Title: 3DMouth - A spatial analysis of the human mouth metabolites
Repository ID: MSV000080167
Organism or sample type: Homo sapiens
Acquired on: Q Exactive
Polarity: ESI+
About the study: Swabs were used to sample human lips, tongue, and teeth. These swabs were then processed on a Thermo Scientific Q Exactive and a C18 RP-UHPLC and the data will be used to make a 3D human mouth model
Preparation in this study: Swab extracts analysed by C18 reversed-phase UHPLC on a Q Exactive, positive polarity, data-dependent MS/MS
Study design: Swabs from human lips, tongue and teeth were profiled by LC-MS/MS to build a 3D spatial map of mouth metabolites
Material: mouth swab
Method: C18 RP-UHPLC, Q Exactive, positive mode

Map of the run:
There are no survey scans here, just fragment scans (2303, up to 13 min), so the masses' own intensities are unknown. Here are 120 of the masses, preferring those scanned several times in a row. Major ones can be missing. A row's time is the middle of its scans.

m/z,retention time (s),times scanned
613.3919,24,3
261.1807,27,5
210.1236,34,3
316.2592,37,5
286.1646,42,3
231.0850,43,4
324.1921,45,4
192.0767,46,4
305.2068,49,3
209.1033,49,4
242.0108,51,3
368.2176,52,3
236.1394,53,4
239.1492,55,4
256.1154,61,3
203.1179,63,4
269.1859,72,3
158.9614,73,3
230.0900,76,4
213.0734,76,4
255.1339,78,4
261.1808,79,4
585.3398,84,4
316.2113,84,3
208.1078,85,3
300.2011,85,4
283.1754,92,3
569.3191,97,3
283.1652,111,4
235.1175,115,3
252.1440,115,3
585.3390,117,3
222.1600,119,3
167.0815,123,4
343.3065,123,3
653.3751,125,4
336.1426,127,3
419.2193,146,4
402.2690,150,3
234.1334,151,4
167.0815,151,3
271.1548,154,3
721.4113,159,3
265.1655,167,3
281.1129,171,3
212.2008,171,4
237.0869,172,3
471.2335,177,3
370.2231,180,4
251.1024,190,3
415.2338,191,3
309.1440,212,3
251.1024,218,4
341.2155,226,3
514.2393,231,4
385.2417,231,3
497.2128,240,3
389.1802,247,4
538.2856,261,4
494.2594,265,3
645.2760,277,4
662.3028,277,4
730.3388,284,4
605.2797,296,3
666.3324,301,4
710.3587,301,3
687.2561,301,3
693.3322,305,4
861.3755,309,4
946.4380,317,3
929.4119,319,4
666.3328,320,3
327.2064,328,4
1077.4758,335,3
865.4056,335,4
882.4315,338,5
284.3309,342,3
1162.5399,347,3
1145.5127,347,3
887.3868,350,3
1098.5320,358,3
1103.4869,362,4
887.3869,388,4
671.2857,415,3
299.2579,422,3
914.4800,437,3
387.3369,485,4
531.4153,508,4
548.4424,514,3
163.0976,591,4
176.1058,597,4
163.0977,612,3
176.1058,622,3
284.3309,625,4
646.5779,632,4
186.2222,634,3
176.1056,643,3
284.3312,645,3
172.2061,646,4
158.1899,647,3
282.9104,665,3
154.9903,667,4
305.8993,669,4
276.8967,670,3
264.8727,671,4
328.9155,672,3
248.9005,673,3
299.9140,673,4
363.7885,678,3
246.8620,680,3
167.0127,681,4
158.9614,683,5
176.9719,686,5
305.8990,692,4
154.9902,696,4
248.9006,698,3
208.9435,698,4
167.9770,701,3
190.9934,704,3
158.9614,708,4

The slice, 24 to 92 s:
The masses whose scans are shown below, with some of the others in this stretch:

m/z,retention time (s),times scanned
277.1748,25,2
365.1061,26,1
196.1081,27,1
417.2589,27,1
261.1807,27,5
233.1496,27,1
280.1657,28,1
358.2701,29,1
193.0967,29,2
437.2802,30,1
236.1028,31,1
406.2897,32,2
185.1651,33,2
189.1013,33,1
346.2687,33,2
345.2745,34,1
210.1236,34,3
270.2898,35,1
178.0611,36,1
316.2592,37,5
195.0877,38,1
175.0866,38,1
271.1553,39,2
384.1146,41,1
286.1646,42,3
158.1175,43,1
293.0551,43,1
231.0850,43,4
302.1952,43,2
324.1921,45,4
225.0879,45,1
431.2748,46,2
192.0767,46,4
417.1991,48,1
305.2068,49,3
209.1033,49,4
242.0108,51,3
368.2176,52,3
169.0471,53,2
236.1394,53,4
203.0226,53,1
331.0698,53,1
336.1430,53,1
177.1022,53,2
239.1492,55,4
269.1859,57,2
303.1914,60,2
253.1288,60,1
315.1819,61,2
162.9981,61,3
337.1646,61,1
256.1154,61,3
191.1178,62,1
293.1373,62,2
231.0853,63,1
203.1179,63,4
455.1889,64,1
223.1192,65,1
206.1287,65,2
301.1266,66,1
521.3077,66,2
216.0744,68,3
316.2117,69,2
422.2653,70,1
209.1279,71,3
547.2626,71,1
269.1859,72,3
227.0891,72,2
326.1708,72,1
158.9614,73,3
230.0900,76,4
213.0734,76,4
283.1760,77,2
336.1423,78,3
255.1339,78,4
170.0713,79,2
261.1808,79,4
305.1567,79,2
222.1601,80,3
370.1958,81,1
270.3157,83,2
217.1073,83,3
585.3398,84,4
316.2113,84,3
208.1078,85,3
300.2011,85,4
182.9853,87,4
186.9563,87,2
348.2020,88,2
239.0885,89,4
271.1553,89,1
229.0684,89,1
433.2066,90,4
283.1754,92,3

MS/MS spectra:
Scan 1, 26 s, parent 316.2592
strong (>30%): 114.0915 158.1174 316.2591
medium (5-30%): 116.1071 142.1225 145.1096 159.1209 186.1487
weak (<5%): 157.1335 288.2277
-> Candidate ion formulas, none certain: C16H34N3O3+ 0.59. The first would be C16H33N3O3 as [M+H]+. Assuming C16H34N3O3+: assigned product ions: 288.2277 C14H30N3O3+, 186.1487 C10H20NO2+, 158.1174 C8H16NO2+, 157.1335 C8H17N2O+, 142.1225 C8H16NO+, 116.1071 C6H14NO+, 114.0915 C6H12NO+.

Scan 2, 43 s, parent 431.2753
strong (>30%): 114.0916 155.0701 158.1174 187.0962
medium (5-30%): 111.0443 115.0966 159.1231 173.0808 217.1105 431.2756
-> Candidate ion formulas, none certain: C21H39N2O7+ 0.20.

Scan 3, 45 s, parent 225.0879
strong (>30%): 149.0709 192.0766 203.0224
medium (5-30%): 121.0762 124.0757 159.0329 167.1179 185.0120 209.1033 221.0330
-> Ion C10H13N2O4+, likely [M+H]+ of C10H12N2O4; structure open. Some main peaks are unassigned, so the spectrum may be mixed.

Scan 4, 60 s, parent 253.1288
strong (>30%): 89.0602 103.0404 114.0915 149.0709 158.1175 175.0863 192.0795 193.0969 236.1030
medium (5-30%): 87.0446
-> Tentative composition C10H21O7+. This ion alone may not settle the call. Some main peaks are unassigned, so the spectrum may be mixed.

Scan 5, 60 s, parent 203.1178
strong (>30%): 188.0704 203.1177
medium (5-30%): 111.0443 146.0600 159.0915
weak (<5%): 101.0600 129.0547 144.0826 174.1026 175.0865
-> Tentative composition C12H15N2O+. A better scan would help confirm this.

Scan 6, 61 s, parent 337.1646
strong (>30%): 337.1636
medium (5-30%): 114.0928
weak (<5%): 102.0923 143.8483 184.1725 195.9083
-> Small ions: 114.0928 C6H12NO+, 102.0923 C5H12NO+.

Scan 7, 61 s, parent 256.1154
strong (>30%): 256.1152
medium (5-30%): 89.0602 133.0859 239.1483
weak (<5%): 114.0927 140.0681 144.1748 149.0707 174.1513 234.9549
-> Ion C10H19NNaO5+, likely [M+Na]+ of C10H19NO5; structure open. A better scan would help confirm this.
Annotated peaks: 89.0602 = C4H9O2+; 114.0927 = C6H12NO+; 133.0859 = C6H13O3+; 140.0681 = C5H11NNaO2+; 256.1152 = C10H19NNaO5+ (precursor)

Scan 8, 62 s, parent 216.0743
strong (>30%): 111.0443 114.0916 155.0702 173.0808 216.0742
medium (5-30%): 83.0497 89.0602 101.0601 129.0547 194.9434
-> Composition C9H11N3NaO2+; not identified further. This ion alone may not settle the call.

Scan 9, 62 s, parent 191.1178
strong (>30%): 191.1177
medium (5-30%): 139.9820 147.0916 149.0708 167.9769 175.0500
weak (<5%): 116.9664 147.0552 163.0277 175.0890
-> Tentative composition C11H15N2O+. A better scan would help confirm this.

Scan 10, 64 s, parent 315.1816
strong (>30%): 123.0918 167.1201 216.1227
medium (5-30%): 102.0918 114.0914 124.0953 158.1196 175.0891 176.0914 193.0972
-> Tentative composition C16H27O6+. This spectrum alone may not be enough to confirm it. Some main peaks are unassigned, so the spectrum may be mixed.

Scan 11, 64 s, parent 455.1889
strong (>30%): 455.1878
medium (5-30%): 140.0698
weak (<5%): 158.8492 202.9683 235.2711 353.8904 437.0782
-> Composition C20H32NaO10+; not identified further. This ion alone may not settle the call.

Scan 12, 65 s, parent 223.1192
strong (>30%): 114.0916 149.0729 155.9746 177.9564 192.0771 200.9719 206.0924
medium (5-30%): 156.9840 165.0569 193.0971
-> Tentative composition C10H15N4O2+. Some main peaks are unassigned, so the spectrum may be mixed.

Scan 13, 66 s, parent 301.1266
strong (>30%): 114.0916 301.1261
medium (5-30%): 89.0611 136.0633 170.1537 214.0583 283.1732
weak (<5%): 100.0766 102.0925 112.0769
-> Ion C13H18N4NaO3+, likely [M+Na]+ of C13H18N4O3; structure open. This ion alone may not settle the call.
Annotated peaks: 100.0766 = C5H10NO+; 102.0925 = C5H12NO+; 112.0769 = C6H10NO+; 114.0916 = C6H12NO+; 214.0583 = C9H9N3NaO2+ (C4H9NO lost); 301.1261 = C13H18N4NaO3+ (precursor)

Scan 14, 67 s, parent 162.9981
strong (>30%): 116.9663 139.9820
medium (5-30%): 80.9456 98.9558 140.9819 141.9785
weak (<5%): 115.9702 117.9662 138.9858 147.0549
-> Reads as inorganic or metal-containing ion.

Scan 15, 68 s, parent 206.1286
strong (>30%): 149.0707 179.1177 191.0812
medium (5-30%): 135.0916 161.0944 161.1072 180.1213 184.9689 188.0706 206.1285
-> Tentative composition C11H16N3O+. A better scan would help confirm this.
Annotated peaks: 135.0916 = C8H11N2+ (C3H5NO lost); 149.0707 = C8H9N2O+ (C3H7N lost); 161.1072 = C10H13N2+ (CH3NO lost); 179.1177 = C10H15N2O+ (HCN lost); 206.1285 = C11H16N3O+ (precursor)

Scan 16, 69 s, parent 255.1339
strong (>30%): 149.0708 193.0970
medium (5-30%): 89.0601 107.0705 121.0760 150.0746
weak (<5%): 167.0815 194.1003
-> [M+H]+ of C12H18N2O4; a weak lead is Cc1ccc(NC(=O)OCCOCCO)cc1N or something close to it.
Candidates for C12H18N2O4 [M+H]+, with the chance of each: 39% Cc1ccc(NC(=O)OCCOCCO)cc1N; 21% Cc1ccc(N)cc1NC(=O)OCCOCCO; 15% Cc1c(N)cccc1NC(=O)OCCOCCO; 25% something else
Annotated peaks: 89.0601 = C4H9O2+; 107.0705 = C4H11O3+; 121.0760 = C7H9N2+; 149.0708 = C8H9N2O+; 167.0815 = C8H11N2O2+ (C4H8O2 lost); 193.0970 = C10H13N2O2+ (C2H6O2 lost)

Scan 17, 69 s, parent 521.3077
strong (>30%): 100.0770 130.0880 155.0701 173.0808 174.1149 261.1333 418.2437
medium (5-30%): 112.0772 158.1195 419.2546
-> Small ions: 112.0772 C6H10NO+, 100.0770 C5H10NO+.

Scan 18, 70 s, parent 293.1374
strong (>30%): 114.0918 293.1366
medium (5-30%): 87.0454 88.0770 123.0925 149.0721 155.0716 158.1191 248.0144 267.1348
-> Small ions: 158.1191 C8H16NO2+, 123.0925 C7H11N2+, 88.0770 C4H10NO+, 87.0454 C4H7O2+.

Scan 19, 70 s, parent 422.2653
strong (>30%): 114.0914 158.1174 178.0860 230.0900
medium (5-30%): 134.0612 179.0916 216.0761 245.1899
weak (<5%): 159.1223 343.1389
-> Tentative composition C22H36N3O5+.
Annotated peaks: 114.0914 = C6H12NO+; 134.0612 = C8H8NO+; 158.1174 = C8H16NO2+; 178.0860 = C10H12NO2+; 216.0761 = C11H10N3O2+; 245.1899 = C17H25O+

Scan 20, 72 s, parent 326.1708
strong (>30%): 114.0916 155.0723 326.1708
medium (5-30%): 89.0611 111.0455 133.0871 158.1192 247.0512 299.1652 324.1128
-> Candidate ion formulas, none certain: C15H24N3O5+ 0.52. The first would be C15H23N3O5 as [M+H]+. Assuming C15H24N3O5+: peaks explained: 158.1192 C8H16NO2+, 133.0871 C6H13O3+, 114.0916 C6H12NO+, 111.0455 C6H7O2+, 89.0611 C4H9O2+.

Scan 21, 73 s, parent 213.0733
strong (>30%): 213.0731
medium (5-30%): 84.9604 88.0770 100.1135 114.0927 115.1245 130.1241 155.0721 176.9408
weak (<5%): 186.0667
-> Tentative composition C8H14NaO5+. A better scan would help confirm this.

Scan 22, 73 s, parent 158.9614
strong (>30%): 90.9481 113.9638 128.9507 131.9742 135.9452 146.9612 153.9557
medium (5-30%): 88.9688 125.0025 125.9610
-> Reads as salt cluster ion.

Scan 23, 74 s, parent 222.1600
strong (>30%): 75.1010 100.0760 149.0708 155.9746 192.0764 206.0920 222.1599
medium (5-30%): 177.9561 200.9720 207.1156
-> Ion C12H20N3O+, likely [M+H]+ of C12H19N3O; structure open. Some main peaks are unassigned, so the spectrum may be mixed.

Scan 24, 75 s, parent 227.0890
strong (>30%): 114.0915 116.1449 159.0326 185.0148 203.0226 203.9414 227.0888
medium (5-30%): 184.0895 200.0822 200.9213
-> Reads as inorganic or metal-containing ion. A better scan would help confirm this.

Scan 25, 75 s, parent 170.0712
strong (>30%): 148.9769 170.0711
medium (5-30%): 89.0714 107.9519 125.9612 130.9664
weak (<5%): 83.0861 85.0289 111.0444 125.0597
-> Small ions: 89.0714 C3H9N2O+.

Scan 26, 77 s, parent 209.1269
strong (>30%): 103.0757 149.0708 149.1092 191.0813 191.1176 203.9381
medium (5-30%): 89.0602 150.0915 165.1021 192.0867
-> Tentative composition C11H17N2O2+.
Annotated peaks: 103.0757 = C5H11O2+; 149.0708 = C8H9N2O+ (C3H8O lost); 150.0915 = C9H12NO+ (C2H5NO lost); 165.1021 = C9H13N2O+ (C2H4O lost); 191.1176 = C11H15N2O+ (H2O lost)

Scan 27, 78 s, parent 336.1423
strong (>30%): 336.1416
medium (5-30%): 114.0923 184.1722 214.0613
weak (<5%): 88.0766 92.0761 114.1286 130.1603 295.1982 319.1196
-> Tentative composition C16H19N5NaO2+. A better scan would help confirm this.
Annotated peaks: 88.0766 = C4H10NO+; 114.0923 = C6H12NO+; 214.0613 = C11H8N3O2+; 319.1196 = C16H16N4NaO2+ (NH3 lost); 336.1416 = C16H19N5NaO2+ (precursor)

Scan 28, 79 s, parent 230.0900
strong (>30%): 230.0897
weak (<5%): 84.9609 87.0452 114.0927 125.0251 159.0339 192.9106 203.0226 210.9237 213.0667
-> Tentative composition C10H13N3NaO2+. This ion alone may not settle the call.

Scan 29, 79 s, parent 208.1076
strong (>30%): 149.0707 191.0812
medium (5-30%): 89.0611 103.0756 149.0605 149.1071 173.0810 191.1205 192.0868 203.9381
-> Tentative composition C10H14N3O2+.
Annotated peaks: 103.0756 = C5H11O2+; 149.0605 = C9H9O2+ (CH5N3 lost); 149.0707 = C8H9N2O+ (C2H5NO lost); 149.1071 = C9H13N2+ (CHNO2 lost); 191.0812 = C10H11N2O2+ (NH3 lost)

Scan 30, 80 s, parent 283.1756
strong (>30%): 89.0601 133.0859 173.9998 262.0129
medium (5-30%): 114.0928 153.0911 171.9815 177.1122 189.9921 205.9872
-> [M+H]+ of C12H26O7; a weak lead is Hexaethylene glycol, OCCOCCOCCOCCOCCOCCO or something close to it.
Candidates for C12H26O7 [M+H]+, with the chance of each: 40% Hexaethylene glycol, OCCOCCOCCOCCOCCOCCO; 60% something else
Annotated peaks: 89.0601 = C4H9O2+; 133.0859 = C6H13O3+; 153.0911 = C9H13O2+; 177.1122 = C8H17O4+

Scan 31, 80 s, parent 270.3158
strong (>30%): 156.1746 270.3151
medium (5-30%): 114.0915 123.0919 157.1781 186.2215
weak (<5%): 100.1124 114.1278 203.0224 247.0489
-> Tentative composition C18H40N+.
Candidates for C18H40N [M]+, with the chance of each: 27% dihexyl(dipropyl)azanium, CCCCCC[N+](CCC)(CCC)CCCCCC; 73% something else
Annotated peaks: 114.1278 = C7H16N+; 156.1746 = C10H22N+; 186.2215 = C12H28N+ (C6H12 lost); 270.3151 = C18H40N+ (precursor)

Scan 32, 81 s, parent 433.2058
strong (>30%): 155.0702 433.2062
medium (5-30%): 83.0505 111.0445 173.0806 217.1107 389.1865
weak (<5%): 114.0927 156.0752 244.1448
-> Tentatively Lactone G (AA-DEG), O=C1CCCCC(=O)OCCOCCO1 (C10H16O5, [2M+H]+). This ion alone may not settle the call.
Annotated peaks: 83.0505 = C5H7O+; 111.0445 = C6H7O2+; 173.0806 = C8H13O4+; 433.2062 = C20H33O10+ (precursor)

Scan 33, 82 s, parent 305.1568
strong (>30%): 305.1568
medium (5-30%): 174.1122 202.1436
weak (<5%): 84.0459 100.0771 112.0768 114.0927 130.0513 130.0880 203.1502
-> Elutes with scan 30, and the two masses fit one molecule, C12H26O7, as [M+H]+ there and [M+Na]+ here. The ion is then C12H26NaO7+.

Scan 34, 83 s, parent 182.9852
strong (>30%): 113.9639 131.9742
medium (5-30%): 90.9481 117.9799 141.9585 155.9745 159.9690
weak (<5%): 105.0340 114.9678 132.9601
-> Reads as inorganic or metal-containing ion.

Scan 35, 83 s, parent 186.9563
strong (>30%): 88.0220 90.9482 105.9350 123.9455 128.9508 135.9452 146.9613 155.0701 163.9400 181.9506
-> Reads as inorganic or metal-containing ion. A better scan would help confirm this.

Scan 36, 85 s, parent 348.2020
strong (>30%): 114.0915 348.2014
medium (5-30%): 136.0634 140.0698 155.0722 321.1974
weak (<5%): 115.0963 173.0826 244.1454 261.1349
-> No annotation.

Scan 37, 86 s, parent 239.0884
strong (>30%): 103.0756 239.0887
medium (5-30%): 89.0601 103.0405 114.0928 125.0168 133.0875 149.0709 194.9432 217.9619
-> Likely Lactone G (AA-DEG), O=C1CCCCC(=O)OCCOCCO1 (C10H16O5, [M+Na]+). This ion alone may not settle the call.
Annotated peaks: 89.0601 = C4H9O2+; 103.0405 = C4H7O3+; 103.0756 = C5H11O2+; 133.0875 = C6H13O3+; 239.0887 = C10H16NaO5+ (precursor)

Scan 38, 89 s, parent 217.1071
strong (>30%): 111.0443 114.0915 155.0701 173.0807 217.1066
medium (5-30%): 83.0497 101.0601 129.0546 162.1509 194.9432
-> Likely Lactone G (AA-DEG), O=C1CCCCC(=O)OCCOCCO1 (C10H16O5, [M+H]+). Likely class: Carboxylic acids and derivatives.
Candidates for C10H16O5 [M+H]+, with the chance of each: 75% Lactone G (AA-DEG), O=C1CCCCC(=O)OCCOCCO1; 25% something else
Annotated peaks: 83.0497 = C5H7O+; 101.0601 = C5H9O2+; 111.0443 = C6H7O2+; 129.0546 = C6H9O3+ (C4H8O2 lost); 173.0807 = C8H13O4+ (C2H4O lost); 217.1066 = C10H17O5+ (precursor)

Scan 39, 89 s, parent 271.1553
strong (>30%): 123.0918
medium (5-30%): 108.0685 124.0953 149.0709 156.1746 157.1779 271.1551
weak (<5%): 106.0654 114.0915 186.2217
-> Ion C15H19N4O+, likely [M+H]+ of C15H18N4O; structure open.
Candidates for C15H18N4O [M+H]+, with the chance of each: 45% 1,3-bis(5-amino-2-methylphenyl)urea, Cc1ccc(N)cc1NC(=O)Nc1cc(N)ccc1C; 5% 1,3-bis(3-amino-4-methylphenyl)urea, Cc1ccc(NC(=O)Nc2ccc(C)c(N)c2)cc1N; 3% 1,3-bis(3-amino-2-methylphenyl)urea, Cc1c(N)cccc1NC(=O)Nc1cccc(N)c1C; 47% something else
Annotated peaks: 123.0918 = C7H11N2+; 149.0709 = C8H9N2O+; 271.1551 = C15H19N4O+ (precursor)

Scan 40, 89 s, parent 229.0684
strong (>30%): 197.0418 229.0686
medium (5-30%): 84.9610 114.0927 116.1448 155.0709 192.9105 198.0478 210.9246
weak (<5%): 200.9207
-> Losses from the precursor: CH4O to 197.0418.

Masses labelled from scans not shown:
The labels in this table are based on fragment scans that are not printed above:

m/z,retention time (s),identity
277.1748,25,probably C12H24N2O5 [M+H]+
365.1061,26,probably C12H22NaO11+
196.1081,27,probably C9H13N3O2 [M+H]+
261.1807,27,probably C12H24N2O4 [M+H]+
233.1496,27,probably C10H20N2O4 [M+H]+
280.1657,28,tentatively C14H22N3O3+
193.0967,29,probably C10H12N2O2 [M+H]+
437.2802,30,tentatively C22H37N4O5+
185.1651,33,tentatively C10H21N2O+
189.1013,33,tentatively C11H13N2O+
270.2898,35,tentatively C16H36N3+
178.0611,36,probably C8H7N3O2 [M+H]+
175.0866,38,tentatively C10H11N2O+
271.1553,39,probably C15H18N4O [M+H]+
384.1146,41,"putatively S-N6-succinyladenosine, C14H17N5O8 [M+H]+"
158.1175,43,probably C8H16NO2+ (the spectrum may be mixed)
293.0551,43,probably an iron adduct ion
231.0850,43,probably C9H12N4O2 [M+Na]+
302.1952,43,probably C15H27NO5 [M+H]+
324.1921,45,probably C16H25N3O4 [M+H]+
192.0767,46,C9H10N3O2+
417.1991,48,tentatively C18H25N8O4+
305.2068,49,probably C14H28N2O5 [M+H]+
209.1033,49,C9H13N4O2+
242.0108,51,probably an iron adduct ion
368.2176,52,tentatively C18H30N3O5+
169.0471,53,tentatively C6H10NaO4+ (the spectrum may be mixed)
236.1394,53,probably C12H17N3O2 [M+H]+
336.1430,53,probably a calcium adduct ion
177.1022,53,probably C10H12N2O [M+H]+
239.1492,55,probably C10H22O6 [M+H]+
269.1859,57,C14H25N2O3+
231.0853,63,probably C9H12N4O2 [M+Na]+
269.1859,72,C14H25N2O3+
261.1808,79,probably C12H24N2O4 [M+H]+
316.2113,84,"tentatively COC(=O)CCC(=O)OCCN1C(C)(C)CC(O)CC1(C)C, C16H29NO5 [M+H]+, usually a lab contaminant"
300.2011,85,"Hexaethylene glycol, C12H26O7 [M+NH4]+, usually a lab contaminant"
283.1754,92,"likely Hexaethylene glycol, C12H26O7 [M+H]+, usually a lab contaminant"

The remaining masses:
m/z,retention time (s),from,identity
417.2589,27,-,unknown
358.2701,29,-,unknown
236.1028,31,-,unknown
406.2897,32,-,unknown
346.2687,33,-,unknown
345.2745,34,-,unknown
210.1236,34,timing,probably [M+NH4]+ of the molecule that gives 193.0967 (C10H12N2O2)
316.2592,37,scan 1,unknown
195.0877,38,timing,probably [M+NH4]+ of the molecule that gives 178.0611 (C8H7N3O2)
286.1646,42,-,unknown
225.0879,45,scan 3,probably C10H12N2O4 [M+H]+ (the spectrum may be mixed)
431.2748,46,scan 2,unknown
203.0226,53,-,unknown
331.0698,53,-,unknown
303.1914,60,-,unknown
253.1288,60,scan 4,tentatively C10H21O7+ (the spectrum may be mixed)
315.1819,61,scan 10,tentatively C16H27O6+ (the spectrum may be mixed)
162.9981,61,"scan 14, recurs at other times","probably an inorganic or metal-containing ion (perhaps background, or a peak's tail)"
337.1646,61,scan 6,unknown
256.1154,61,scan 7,probably C10H19NO5 [M+Na]+
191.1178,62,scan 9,tentatively C11H15N2O+
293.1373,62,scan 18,unknown
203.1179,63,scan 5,tentatively C12H15N2O+
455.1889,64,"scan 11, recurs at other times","probably C20H32NaO10+ (perhaps background, or a peak's tail)"
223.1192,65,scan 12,tentatively C10H15N4O2+ (the spectrum may be mixed)
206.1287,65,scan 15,tentatively C11H16N3O+
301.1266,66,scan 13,probably C13H18N4O3 [M+Na]+
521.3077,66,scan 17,unknown
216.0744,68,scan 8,probably C9H11N3NaO2+
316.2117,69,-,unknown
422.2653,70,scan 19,tentatively C22H36N3O5+
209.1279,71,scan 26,tentatively C11H17N2O2+
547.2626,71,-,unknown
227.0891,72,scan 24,probably an inorganic or metal-containing ion
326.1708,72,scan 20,unknown
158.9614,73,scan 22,probably a salt cluster ion
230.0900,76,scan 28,tentatively C10H13N3NaO2+
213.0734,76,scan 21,tentatively C8H14NaO5+
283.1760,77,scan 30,"tentatively Hexaethylene glycol or an isomer, C12H26O7 [M+H]+, usually a lab contaminant"
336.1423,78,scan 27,tentatively C16H19N5NaO2+
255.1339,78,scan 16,"tentatively Cc1ccc(NC(=O)OCCOCCO)cc1N or an isomer, C12H18N2O4 [M+H]+"
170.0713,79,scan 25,unknown
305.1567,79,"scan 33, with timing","probably [M+Na]+ of the molecule that gives 283.1760 (tentatively Hexaethylene glycol or an isomer), usually a lab contaminant"
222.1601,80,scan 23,probably C12H19N3O [M+H]+ (the spectrum may be mixed)
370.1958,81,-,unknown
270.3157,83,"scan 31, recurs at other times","tentatively C18H40N+ (perhaps background, or a peak's tail)"
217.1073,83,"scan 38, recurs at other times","likely Lactone G (AA-DEG), C10H16O5 [M+H]+, usually a lab contaminant (perhaps background, or a peak's tail)"
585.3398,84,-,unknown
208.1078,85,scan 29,tentatively C10H14N3O2+
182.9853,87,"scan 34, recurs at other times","probably an inorganic or metal-containing ion (perhaps background, or a peak's tail)"
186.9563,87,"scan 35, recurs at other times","probably an inorganic or metal-containing ion (perhaps background, or a peak's tail)"
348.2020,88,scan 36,unknown
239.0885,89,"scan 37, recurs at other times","likely Lactone G (AA-DEG), C10H16O5 [M+Na]+, usually a lab contaminant (perhaps background, or a peak's tail)"
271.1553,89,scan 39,probably C15H18N4O [M+H]+
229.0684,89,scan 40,unknown
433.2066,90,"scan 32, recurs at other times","tentatively Lactone G (AA-DEG), C10H16O5 [2M+H]+, usually a lab contaminant (perhaps background, or a peak's tail)"

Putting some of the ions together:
- At 29 s, 2 masses probably come from one molecule, C10H12N2O2: 193.0967 [M+H]+ and 210.1236 [M+NH4]+.
- At 36 s, 2 masses probably come from one molecule, C8H7N3O2: 178.0611 [M+H]+ and 195.0877 [M+NH4]+.
- At 77 s, 2 masses probably come from one molecule, tentatively Hexaethylene glycol or an isomer (C12H26O7), usually a lab contaminant: 283.1760 [M+H]+ and 305.1567 [M+Na]+.